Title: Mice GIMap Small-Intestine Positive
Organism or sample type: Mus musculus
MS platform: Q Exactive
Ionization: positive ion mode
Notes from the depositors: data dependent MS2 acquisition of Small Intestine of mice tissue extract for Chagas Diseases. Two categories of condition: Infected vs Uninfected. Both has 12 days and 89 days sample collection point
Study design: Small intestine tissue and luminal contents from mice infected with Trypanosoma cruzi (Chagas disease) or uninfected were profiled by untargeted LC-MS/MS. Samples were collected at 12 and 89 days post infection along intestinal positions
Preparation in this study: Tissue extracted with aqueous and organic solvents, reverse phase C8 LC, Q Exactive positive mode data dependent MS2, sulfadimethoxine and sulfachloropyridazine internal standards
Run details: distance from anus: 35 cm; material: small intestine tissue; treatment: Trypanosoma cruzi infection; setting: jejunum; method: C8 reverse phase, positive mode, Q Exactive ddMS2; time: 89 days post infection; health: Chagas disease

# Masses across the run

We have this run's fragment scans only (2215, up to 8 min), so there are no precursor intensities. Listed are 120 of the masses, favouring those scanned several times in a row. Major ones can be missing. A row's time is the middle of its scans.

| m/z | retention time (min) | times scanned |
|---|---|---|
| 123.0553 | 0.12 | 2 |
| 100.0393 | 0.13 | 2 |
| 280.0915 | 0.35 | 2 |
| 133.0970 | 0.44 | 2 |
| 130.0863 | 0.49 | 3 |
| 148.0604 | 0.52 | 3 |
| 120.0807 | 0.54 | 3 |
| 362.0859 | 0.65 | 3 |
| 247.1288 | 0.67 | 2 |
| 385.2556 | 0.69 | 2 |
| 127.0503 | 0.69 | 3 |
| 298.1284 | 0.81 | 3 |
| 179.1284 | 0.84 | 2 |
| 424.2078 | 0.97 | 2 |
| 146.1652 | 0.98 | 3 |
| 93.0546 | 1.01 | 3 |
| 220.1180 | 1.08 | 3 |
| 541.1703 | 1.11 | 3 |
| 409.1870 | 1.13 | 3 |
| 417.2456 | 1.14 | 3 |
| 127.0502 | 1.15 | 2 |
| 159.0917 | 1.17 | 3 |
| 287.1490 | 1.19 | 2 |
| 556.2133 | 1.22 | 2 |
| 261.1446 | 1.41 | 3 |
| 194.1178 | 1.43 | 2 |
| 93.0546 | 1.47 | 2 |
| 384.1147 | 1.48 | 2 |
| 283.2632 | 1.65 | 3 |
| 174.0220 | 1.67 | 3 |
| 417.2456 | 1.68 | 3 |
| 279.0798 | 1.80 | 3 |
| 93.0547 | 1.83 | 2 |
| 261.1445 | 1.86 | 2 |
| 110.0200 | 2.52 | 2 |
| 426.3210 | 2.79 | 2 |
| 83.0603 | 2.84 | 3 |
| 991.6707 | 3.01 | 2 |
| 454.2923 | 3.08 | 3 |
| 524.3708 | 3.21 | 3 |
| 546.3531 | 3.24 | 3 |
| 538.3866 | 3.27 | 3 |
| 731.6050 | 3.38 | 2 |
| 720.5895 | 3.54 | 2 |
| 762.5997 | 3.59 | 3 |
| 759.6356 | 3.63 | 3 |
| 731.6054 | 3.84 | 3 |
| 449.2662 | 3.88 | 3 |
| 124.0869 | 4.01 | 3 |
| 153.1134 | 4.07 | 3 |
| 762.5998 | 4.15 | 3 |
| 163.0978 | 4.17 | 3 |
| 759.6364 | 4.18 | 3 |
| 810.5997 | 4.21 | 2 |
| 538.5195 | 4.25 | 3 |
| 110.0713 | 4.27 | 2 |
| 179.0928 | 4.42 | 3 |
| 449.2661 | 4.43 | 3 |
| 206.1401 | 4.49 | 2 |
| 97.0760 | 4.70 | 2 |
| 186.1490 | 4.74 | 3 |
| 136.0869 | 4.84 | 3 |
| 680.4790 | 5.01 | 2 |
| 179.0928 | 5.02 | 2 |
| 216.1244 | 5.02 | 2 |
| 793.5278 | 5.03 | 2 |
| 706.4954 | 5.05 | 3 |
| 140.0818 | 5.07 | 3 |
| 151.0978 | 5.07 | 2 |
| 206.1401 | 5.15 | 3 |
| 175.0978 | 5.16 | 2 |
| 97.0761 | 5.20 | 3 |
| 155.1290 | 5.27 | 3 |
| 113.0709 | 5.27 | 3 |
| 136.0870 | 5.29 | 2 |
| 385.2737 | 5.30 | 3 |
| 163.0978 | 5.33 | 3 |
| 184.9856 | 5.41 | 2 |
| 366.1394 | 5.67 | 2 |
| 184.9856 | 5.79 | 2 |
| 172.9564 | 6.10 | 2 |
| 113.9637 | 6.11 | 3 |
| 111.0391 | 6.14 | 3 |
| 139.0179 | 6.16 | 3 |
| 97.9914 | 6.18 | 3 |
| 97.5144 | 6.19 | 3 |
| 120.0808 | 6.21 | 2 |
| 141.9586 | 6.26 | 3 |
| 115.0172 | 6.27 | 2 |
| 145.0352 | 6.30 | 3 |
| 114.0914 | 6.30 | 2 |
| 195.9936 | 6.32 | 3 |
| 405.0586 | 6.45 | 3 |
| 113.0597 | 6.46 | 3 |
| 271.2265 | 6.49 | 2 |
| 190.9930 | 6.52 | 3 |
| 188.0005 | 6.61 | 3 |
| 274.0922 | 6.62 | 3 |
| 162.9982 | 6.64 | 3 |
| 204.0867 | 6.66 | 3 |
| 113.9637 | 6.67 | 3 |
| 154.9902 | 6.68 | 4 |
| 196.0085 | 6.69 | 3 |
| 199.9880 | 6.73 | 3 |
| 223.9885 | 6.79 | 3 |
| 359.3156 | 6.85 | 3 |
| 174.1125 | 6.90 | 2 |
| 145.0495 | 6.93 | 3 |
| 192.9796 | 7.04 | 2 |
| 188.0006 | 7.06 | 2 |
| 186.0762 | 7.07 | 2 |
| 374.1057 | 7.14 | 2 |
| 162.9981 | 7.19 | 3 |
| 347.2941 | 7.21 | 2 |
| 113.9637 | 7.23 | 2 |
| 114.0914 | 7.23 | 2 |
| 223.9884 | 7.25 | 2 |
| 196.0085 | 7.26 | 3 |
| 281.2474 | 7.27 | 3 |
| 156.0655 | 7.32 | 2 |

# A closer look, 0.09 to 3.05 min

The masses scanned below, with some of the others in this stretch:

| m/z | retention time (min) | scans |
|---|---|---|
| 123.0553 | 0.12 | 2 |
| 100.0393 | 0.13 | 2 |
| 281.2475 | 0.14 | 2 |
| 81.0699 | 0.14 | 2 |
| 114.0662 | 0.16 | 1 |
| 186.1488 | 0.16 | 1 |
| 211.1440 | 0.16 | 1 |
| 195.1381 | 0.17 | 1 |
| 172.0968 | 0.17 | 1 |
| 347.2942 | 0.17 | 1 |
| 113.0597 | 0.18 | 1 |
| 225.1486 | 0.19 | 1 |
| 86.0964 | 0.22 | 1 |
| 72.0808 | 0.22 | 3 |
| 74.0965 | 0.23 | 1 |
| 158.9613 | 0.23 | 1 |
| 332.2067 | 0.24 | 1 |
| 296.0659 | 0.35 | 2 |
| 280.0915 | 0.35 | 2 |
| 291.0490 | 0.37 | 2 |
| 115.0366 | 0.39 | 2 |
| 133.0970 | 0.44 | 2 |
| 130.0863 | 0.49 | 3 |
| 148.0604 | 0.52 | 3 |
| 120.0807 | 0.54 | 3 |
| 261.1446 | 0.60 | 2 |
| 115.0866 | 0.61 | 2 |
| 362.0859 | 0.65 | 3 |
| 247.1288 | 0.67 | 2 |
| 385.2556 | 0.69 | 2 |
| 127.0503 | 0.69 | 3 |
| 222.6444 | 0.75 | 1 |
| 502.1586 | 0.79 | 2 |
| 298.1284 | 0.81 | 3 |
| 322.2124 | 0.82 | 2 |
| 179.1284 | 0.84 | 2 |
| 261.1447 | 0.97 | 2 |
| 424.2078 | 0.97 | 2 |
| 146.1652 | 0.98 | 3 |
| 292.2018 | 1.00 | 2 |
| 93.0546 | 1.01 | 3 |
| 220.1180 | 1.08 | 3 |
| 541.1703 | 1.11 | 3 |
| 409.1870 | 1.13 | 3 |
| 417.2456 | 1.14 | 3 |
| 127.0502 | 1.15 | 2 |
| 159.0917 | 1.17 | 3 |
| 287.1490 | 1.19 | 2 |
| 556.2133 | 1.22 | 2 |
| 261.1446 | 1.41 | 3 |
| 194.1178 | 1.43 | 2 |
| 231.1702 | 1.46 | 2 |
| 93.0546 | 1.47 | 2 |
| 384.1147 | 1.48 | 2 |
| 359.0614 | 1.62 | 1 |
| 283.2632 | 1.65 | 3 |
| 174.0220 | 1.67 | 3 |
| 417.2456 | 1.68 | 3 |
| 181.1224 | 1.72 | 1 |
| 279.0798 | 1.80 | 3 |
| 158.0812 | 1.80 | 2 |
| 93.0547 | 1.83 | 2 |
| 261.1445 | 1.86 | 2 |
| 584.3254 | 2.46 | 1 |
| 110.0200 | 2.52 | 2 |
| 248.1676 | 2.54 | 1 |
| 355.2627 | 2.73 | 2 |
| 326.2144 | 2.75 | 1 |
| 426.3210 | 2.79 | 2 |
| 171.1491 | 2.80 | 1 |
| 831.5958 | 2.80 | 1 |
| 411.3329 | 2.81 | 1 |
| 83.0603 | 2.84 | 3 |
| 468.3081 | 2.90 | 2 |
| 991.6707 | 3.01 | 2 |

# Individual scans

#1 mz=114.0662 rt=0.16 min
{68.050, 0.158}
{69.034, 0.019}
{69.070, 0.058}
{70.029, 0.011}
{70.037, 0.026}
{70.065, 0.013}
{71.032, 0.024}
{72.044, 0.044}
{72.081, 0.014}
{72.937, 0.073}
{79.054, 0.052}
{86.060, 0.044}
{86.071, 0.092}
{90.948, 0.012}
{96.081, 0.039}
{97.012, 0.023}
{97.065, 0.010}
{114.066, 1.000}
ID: Composition C4H8N3O+; not identified further.

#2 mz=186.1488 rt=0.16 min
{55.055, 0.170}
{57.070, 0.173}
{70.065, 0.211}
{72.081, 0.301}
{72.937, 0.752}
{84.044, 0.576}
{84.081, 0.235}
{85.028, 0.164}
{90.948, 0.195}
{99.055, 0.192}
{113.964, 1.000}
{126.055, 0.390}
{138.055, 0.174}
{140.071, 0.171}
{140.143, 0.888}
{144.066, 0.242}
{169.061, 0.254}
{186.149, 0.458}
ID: Best ion formula, uncertain: C10H20NO2+.

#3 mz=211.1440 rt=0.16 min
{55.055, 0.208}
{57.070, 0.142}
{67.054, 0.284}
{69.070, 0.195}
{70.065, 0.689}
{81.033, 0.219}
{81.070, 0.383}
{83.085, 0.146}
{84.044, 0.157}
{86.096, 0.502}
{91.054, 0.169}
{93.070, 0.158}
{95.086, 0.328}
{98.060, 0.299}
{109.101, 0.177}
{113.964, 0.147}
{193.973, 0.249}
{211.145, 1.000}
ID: Best ion formula, uncertain: C11H19N2O2+. Estimated probability 0.80.
Annotated peaks:
- 55.055: C4H7+ (C7H12N2O2 lost)
- 57.070: C4H9+ (C7H10N2O2 lost)
- 67.054: C5H7+ (C6H12N2O2 lost)
- 69.070: C5H9+ (C6H10N2O2 lost)
- 70.065: C4H8N+ (C7H11NO2 lost)
- 81.033: C5H5O+ (C6H14N2O lost)
- 81.070: C6H9+ (C5H10N2O2 lost)
- 83.085: C6H11+ (C5H8N2O2 lost)
- 84.044: C4H6NO+ (C7H13NO lost)
- 86.096: C5H12N+ (C6H7NO2 lost)
- 91.054: C7H7+ (C4H12N2O2 lost)
- 93.070: C7H9+ (C4H10N2O2 lost)
- 95.086: C7H11+ (C4H8N2O2 lost)
- 98.060: C5H8NO+ (C6H11NO lost)
- 109.101: C8H13+ (C3H6N2O2 lost)
- 211.145: precursor

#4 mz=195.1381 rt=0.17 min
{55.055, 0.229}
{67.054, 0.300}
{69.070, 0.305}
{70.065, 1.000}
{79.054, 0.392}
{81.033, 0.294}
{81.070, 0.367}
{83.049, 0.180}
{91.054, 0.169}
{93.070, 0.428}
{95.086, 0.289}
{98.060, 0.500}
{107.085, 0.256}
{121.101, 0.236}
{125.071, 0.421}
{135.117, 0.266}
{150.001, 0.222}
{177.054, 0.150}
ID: Neutral losses: C2H4O2 to 135.117. Fragments with one fitting formula: 135.117 C10H15+, 125.071 C6H9N2O+, 121.101 C9H13+, 107.085 C8H11+, 95.086 C7H11+, 93.070 C7H9+, 91.054 C7H7+, 83.049 C5H7O+, 81.070 C6H9+, 81.033 C5H5O+, 79.054 C6H7+, 69.070 C5H9+, 67.054 C5H7+, 55.055 C4H7+.

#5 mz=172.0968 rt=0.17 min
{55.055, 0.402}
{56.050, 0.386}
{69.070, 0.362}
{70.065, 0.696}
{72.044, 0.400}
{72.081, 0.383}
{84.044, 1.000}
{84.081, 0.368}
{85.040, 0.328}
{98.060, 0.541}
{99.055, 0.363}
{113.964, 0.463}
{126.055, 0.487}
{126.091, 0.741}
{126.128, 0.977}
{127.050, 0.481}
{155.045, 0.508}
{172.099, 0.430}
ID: C8H14NO3+; most likely C8H13NO3 as [M+H]+. No structure assigned. Estimated probability 0.75.
Annotated peaks:
- 55.055: C4H7+ (C4H7NO3 lost)
- 56.050: C3H6N+ (C5H8O3 lost)
- 69.070: C5H9+ (C3H5NO3 lost)
- 70.065: C4H8N+ (C4H6O3 lost)
- 72.044: C3H6NO+ (C5H8O2 lost)
- 72.081: C4H10N+ (C4H4O3 lost)
- 84.044: C4H6NO+ (C4H8O2 lost)
- 84.081: C5H10N+ (C3H4O3 lost)
- 98.060: C5H8NO+ (C3H6O2 lost)
- 126.055: C6H8NO2+ (C2H6O lost)
- 126.091: C7H12NO+ (CH2O2 lost)

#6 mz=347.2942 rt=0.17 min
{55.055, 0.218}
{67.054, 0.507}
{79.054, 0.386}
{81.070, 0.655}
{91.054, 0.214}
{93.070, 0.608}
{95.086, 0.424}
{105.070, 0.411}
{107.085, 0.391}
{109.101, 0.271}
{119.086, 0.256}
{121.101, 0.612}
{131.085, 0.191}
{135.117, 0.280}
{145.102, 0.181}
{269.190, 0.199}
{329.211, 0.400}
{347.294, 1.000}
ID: A weak lead: FA 23:4, C23H38O2, [M+H]+. Estimated probability 0.69.
Annotated peaks:
- 55.055: C4H7+
- 67.054: C5H7+
- 79.054: C6H7+
- 81.070: C6H9+
- 91.054: C7H7+
- 93.070: C7H9+
- 95.086: C7H11+
- 105.070: C8H9+
- 107.085: C8H11+
- 109.101: C8H13+
- 119.086: C9H11+
- 121.101: C9H13+
- 131.085: C10H11+
- 135.117: C10H15+
- 145.102: C11H13+
- 347.294: precursor

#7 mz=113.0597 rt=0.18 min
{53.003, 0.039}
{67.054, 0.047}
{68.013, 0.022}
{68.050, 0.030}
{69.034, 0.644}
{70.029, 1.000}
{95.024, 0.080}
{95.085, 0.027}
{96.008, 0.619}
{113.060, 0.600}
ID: C6H9O2+; most likely C6H8O2 as [M+H]+. No structure assigned.

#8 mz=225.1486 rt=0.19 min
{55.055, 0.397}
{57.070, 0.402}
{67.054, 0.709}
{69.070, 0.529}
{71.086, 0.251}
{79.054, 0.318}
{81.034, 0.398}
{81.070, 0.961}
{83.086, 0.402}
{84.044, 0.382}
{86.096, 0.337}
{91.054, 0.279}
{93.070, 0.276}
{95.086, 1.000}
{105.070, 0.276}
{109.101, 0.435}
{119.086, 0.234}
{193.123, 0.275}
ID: Neutral losses: CH4O to 193.123. Fragments with one fitting formula: 119.086 C9H11+, 109.101 C8H13+, 105.070 C8H9+, 95.086 C7H11+, 93.070 C7H9+, 91.054 C7H7+, 86.096 C5H12N+, 83.086 C6H11+, 81.070 C6H9+, 81.034 C5H5O+, 79.054 C6H7+, 71.086 C5H11+, 69.070 C5H9+, 67.054 C5H7+, 57.070 C4H9+, 55.055 C4H7+.

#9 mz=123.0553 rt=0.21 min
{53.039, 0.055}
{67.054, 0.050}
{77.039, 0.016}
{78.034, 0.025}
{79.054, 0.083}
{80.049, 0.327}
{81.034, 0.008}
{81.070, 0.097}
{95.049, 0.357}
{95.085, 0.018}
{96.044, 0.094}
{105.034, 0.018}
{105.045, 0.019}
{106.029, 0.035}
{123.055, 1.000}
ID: Composition C6H7N2O+; not identified further.

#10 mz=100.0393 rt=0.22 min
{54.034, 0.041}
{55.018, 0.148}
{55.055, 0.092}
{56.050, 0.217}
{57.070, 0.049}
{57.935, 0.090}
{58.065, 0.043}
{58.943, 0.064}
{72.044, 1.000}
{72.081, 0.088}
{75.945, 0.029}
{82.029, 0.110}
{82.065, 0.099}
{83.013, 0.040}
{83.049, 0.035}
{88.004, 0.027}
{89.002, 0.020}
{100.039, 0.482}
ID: [M+H]+ of C4H5NO2; best candidate, uncertain: Succinimide, O=C1CCC(=O)N1. Estimated probability 0.56.
Ranked candidates for C4H5NO2 [M+H]+:
- 0.56 Succinimide, O=C1CCC(=O)N1
- 0.12 5-iminooxolan-2-one, N=C1CCC(=O)O1
- 0.32 other
Annotated peaks:
- 54.034: C3H4N+ (CH2O2 lost)
- 55.018: C3H3O+ (CH3NO lost)
- 56.050: C3H6N+ (CO2 lost)
- 72.044: C3H6NO+ (CO lost)
- 82.029: C4H4NO+ (H2O lost)
- 83.013: C4H3O2+ (NH3 lost)
- 100.039: precursor

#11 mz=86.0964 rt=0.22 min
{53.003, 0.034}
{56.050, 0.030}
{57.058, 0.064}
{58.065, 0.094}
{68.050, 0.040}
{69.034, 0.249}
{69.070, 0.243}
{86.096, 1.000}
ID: Composition C5H12N+; not identified further. Possibly formed in the source. Estimated probability 1.00.
Annotated peaks:
- 56.050: C3H6N+ (C2H6 lost)
- 58.065: C3H8N+ (C2H4 lost)
- 69.070: C5H9+ (NH3 lost)
- 86.096: precursor

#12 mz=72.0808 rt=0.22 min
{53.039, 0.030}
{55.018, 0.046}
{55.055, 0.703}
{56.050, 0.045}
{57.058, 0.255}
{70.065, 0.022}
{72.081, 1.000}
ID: Composition C4H10N+; not identified further. Possibly formed in the source. Estimated probability 1.00.
Annotated peaks:
- 55.055: C4H7+ (NH3 lost)
- 56.050: C3H6N+ (CH4 lost)
- 72.081: precursor

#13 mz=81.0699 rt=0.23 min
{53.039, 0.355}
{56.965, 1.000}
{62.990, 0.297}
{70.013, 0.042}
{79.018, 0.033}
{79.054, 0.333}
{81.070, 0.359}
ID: Composition C6H9+; not identified further.

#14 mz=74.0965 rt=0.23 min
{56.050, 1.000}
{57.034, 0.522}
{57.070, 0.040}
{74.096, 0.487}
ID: Best ion formula, uncertain: C4H12N+.

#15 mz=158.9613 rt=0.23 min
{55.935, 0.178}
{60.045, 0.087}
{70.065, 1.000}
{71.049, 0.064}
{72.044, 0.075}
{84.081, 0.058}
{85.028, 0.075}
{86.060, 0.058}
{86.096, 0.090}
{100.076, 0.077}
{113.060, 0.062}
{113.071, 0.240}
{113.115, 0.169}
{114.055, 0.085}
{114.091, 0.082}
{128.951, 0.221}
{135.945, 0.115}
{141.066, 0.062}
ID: Likely salt cluster ion. A better scan would help confirm this. Estimated probability 0.95.

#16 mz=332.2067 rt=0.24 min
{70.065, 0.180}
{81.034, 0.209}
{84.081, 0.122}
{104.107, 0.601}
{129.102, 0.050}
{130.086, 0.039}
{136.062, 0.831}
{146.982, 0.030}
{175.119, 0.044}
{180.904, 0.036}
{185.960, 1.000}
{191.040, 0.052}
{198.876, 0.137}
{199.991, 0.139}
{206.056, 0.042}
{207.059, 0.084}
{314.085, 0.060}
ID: Best ion formula, uncertain: C16H30NO6+. This spectrum alone may not be enough to confirm it.

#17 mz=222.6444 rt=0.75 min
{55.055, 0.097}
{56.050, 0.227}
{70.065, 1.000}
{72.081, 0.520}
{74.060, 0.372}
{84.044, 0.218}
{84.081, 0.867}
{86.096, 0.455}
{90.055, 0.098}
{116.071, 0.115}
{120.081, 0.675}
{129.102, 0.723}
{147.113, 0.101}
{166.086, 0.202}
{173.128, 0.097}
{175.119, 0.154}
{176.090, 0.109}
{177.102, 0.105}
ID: Unknown.

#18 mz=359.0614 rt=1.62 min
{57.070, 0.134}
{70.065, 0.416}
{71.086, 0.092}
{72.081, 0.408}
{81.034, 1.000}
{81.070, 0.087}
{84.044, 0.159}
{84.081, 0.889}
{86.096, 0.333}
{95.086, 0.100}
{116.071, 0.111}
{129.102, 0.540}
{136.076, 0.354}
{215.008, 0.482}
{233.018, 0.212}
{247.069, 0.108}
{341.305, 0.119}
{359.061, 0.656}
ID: Tentatively COP(=O)(O)OCC1OC(n2cc(C)c(=O)[nH]c2=O)CC1O or a related isomer (C11H17N2O8P, [M+Na]+). Estimated probability 0.52.
Ranked candidates for C11H17N2O8P [M+Na]+:
- 0.20 COP(=O)(O)OCC1OC(n2cc(C)c(=O)[nH]c2=O)CC1O
- 0.08 Cc1cn(C2CC(O)C(COCP(=O)(O)O)O2)c(=O)[nH]c1=O
- 0.04 Cc1cn(C2CC(O)C(C)(OCP(=O)(O)O)O2)c(=O)[nH]c1=O
- 0.68 other
Annotated peaks:
- 57.070: C4H9+
- 70.065: C4H8N+
- 71.086: C5H11+
- 72.081: C4H10N+
- 81.034: C5H5O+
- 81.070: C6H9+
- 84.044: C4H6NO+
- 84.081: C5H10N+
- 86.096: C5H12N+
- 95.086: C7H11+
- 116.071: C5H10NO2+
- 129.102: C6H13N2O+
- 136.076: C8H10NO+
- 359.061: precursor

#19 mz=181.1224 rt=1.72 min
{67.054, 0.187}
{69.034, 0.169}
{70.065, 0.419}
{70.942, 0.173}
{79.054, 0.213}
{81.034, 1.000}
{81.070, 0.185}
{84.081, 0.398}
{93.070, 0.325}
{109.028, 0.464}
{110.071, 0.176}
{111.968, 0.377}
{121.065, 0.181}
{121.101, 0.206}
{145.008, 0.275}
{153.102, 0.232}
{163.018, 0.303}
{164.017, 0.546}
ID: Neutral losses: C2H4O2 to 121.101. Fragments with one fitting formula: 153.102 C8H13N2O+, 121.101 C9H13+, 121.065 C8H9O+, 110.071 C5H8N3+, 109.028 C6H5O2+, 93.070 C7H9+, 81.070 C6H9+, 81.034 C5H5O+, 79.054 C6H7+, 69.034 C4H5O+, 67.054 C5H7+.

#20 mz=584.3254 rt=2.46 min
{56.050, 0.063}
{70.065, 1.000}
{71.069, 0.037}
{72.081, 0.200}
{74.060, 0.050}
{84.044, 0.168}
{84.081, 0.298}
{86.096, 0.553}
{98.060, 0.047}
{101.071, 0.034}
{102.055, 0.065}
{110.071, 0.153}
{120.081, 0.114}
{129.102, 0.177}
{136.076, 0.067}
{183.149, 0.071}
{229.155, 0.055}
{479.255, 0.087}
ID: Fragments with one fitting formula: 136.076 C8H10NO+, 129.102 C6H13N2O+, 120.081 C8H10N+, 110.071 C5H8N3+, 102.055 C4H8NO2+, 86.096 C5H12N+, 84.081 C5H10N+, 84.044 C4H6NO+, 72.081 C4H10N+, 70.065 C4H8N+, 56.050 C3H6N+.

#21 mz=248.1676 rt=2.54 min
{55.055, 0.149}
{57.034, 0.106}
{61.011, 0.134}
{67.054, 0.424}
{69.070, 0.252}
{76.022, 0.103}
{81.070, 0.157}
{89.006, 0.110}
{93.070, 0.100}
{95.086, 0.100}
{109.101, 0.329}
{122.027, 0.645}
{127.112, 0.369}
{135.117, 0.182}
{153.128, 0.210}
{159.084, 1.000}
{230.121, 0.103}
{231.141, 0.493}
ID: Best ion formula, uncertain: C12H26NO2S+. A better scan would help confirm this. Estimated probability 0.90.
Annotated peaks:
- 55.055: C4H7+ (C8H19NO2S lost)
- 57.034: C3H5O+ (C9H21NOS lost)
- 61.011: C2H5S+ (C10H21NO2 lost)
- 67.054: C5H7+
- 69.070: C5H9+ (C7H17NO2S lost)
- 76.022: C2H6NS+ (C10H20O2 lost)
- 81.070: C6H9+
- 89.006: C3H5OS+ (C9H21NO lost)
- 93.070: C7H9+
- 95.086: C7H11+
- 109.101: C8H13+
- 122.027: C3H8NO2S+ (C9H18 lost)
- 127.112: C8H15O+ (C4H11NOS lost)
- 135.117: C10H15+
- 153.128: C10H17O+
- 159.084: C8H15OS+ (C4H11NO lost)
- 231.141: C12H23O2S+ (NH3 lost)

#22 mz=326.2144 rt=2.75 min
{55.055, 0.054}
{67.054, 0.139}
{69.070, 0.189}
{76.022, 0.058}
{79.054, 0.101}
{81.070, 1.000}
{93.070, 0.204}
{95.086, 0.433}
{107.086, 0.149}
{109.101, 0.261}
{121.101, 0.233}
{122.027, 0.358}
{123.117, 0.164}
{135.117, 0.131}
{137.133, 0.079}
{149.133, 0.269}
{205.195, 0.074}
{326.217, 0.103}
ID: [M+H]+ of C18H31NO2S, probably S-farnesylcysteine, CC(C)=CCCC(C)=CCCC(C)=CCSCC(N)C(=O)O. Estimated probability 0.70. Likely class: Prenol lipids.
Ranked candidates for C18H31NO2S [M+H]+:
- 0.70 S-farnesylcysteine, CC(C)=CCCC(C)=CCCC(C)=CCSCC(N)C(=O)O
- 0.08 CC(C)=CCCC(C)=CCCC(C)=CCNC(CS)C(=O)O
- 0.22 other
Annotated peaks:
- 55.055: C4H7+
- 67.054: C5H7+
- 69.070: C5H9+
- 76.022: C2H6NS+
- 79.054: C6H7+
- 81.070: C6H9+
- 93.070: C7H9+
- 95.086: C7H11+
- 107.086: C8H11+
- 109.101: C8H13+
- 121.101: C9H13+
- 122.027: C3H8NO2S+
- 123.117: C9H15+
- 135.117: C10H15+ (C8H17NO2S lost)
- 137.133: C10H17+ (C8H15NO2S lost)
- 149.133: C11H17+ (C7H15NO2S lost)
- 205.195: C15H25+ (C3H7NO2S lost)
- 326.217: precursor

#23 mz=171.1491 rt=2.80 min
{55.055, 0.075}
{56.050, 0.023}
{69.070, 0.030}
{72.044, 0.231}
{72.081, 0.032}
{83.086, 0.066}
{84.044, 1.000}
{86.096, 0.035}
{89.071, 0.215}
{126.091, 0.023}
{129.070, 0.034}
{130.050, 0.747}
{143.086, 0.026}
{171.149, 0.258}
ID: C9H19N2O+; most likely C9H18N2O as [M+H]+. No structure assigned. Estimated probability 0.78.
Annotated peaks:
- 55.055: C4H7+ (C5H12N2O lost)
- 72.044: C3H6NO+ (C6H13N lost)
- 83.086: C6H11+ (C3H8N2O lost)
- 84.044: C4H6NO+ (C5H13N lost)
- 89.071: C3H9N2O+ (C6H10 lost)
- 171.149: precursor

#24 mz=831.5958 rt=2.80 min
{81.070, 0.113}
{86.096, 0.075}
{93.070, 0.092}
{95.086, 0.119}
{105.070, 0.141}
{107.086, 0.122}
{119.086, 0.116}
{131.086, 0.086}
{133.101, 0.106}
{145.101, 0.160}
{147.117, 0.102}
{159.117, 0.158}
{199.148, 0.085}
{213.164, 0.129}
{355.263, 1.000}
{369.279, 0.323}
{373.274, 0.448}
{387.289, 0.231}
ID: Fragments with one fitting formula: 159.117 C12H15+, 147.117 C11H15+, 145.101 C11H13+, 133.101 C10H13+, 131.086 C10H11+, 119.086 C9H11+, 107.086 C8H11+, 105.070 C8H9+, 95.086 C7H11+, 93.070 C7H9+, 86.096 C5H12N+, 81.070 C6H9+.

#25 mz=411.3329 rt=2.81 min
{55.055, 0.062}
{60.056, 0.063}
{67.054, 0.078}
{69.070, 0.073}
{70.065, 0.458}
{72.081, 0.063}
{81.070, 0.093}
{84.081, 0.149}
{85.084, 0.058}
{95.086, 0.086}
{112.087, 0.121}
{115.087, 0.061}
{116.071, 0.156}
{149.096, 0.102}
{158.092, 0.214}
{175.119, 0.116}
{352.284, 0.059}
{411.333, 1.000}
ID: A weak lead: FA 16:1 amide of arginine, C22H42N4O3, [M+H]+. Estimated probability 0.77.
Annotated peaks:
- 55.055: C4H7+
- 67.054: C5H7+
- 69.070: C5H9+
- 70.065: C4H8N+
- 72.081: C4H10N+
- 81.070: C6H9+
- 84.081: C5H10N+
- 95.086: C7H11+
- 112.087: C5H10N3+
- 115.087: C5H11N2O+
- 116.071: C5H10NO2+
- 149.096: C10H13O+
- 158.092: C6H12N3O2+
- 175.119: C6H15N4O2+
- 352.284: C21H38NO3+ (CH5N3 lost)
- 411.333: precursor

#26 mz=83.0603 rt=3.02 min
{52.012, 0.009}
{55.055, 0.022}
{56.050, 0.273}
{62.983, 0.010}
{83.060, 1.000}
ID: C4H7N2+; most likely C4H6N2 as [M+H]+. No structure assigned. A better scan would help confirm this. Estimated probability 0.92.
Ranked candidates for C4H6N2 [M+H]+:
- 0.37 Fomepizole, Cc1cn[nH]c1
- 0.09 4-methylimidazole, Cc1cnc[nH]1
- 0.07 1-Methylimidazole, Cn1ccnc1
- 0.47 other
Annotated peaks:
- 56.050: C3H6N+ (HCN lost)
- 83.060: precursor

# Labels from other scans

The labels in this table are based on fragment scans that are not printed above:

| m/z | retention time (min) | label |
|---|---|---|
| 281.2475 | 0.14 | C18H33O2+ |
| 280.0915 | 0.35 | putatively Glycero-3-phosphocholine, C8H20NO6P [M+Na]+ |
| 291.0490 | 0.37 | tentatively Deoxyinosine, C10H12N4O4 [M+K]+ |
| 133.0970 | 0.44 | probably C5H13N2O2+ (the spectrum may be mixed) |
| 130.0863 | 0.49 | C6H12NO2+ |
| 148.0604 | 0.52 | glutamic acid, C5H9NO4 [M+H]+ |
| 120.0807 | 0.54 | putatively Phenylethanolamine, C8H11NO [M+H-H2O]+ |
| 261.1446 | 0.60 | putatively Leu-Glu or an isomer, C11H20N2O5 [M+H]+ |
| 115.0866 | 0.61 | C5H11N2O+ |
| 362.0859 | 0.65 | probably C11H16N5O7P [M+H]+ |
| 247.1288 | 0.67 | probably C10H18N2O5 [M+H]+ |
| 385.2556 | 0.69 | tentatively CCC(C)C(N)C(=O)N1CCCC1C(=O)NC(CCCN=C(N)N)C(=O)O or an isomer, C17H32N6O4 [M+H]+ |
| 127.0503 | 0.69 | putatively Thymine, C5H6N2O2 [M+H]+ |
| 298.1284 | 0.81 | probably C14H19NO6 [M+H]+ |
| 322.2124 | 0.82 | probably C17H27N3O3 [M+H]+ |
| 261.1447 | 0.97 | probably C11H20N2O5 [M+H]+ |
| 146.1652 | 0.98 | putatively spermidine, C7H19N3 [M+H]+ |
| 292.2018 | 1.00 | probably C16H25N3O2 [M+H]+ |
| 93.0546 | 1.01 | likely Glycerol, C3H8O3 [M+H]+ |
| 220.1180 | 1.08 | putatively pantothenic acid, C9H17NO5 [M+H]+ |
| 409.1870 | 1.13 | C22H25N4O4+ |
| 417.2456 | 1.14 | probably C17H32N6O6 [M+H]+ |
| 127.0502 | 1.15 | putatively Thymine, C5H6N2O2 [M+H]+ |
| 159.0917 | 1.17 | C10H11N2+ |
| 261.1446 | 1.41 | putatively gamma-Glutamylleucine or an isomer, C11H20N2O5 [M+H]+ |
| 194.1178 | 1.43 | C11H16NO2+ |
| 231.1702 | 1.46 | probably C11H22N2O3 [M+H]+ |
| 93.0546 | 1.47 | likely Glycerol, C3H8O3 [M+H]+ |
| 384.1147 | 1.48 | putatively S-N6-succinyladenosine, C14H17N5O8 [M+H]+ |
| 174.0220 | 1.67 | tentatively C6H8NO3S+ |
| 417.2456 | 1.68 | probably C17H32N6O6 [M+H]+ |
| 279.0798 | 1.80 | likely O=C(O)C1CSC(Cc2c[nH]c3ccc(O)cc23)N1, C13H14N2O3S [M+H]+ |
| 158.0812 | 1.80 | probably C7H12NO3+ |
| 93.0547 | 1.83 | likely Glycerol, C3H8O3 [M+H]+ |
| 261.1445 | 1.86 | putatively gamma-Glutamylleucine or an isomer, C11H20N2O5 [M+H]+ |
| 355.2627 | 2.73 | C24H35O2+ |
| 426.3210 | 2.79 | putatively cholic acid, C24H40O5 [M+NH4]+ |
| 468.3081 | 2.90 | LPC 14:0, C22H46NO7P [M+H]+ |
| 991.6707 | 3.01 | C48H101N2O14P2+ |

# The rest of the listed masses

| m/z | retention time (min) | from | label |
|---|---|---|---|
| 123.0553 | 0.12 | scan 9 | probably C6H7N2O+ |
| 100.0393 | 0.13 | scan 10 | tentatively Succinimide, C4H5NO2 [M+H]+ |
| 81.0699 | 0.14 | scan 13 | probably C6H9+ |
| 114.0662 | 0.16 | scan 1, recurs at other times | probably C4H8N3O+ (perhaps background, or a peak's tail) |
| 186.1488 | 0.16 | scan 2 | tentatively C10H20NO2+ |
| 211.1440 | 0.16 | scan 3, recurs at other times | tentatively C11H19N2O2+ (perhaps background, or a peak's tail) |
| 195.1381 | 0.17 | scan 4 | unassigned |
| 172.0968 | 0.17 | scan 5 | probably C8H13NO3 [M+H]+ |
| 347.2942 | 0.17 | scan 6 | tentatively FA 23:4, C23H38O2 [M+H]+ |
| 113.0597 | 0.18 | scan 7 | probably C6H8O2 [M+H]+ |
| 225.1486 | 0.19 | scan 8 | unassigned |
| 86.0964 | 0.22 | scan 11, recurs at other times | C5H12N+ (perhaps background, or a peak's tail) |
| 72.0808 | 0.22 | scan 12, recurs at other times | C4H10N+ (perhaps background, or a peak's tail) |
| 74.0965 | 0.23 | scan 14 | tentatively C4H12N+ |
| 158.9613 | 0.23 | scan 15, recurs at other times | probably a salt cluster ion (perhaps background, or a peak's tail) |
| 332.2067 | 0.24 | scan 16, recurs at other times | tentatively C16H30NO6+ (perhaps background, or a peak's tail) |
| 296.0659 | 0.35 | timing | probably [M+K]+ of the molecule that gives 280.0915 (putatively Glycero-3-phosphocholine) |
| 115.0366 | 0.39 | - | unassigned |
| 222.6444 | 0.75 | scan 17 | unassigned |
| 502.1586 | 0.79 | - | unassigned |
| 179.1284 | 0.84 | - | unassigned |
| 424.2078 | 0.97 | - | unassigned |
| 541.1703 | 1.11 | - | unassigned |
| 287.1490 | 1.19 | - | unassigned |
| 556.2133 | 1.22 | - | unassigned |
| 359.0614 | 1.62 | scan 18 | tentatively COP(=O)(O)OCC1OC(n2cc(C)c(=O)[nH]c2=O)CC1O or an isomer, C11H17N2O8P [M+Na]+ |
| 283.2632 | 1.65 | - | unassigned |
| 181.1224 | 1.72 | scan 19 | unassigned |
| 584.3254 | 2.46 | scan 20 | unassigned |
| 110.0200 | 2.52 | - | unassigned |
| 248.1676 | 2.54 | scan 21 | tentatively C12H26NO2S+ |
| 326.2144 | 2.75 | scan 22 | likely S-farnesylcysteine, C18H31NO2S [M+H]+ |
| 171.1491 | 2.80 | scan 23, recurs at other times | probably C9H18N2O [M+H]+ (perhaps background, or a peak's tail) |
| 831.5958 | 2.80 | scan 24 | unassigned |
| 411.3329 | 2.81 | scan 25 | tentatively FA 16:1 amide of arginine, C22H42N4O3 [M+H]+ |
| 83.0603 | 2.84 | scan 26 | probably C4H6N2 [M+H]+ |

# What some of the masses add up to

- At 0.35 min, 2 masses probably come from one molecule, putatively Glycero-3-phosphocholine (C8H20NO6P): 280.0915 [M+Na]+ and 296.0659 [M+K]+.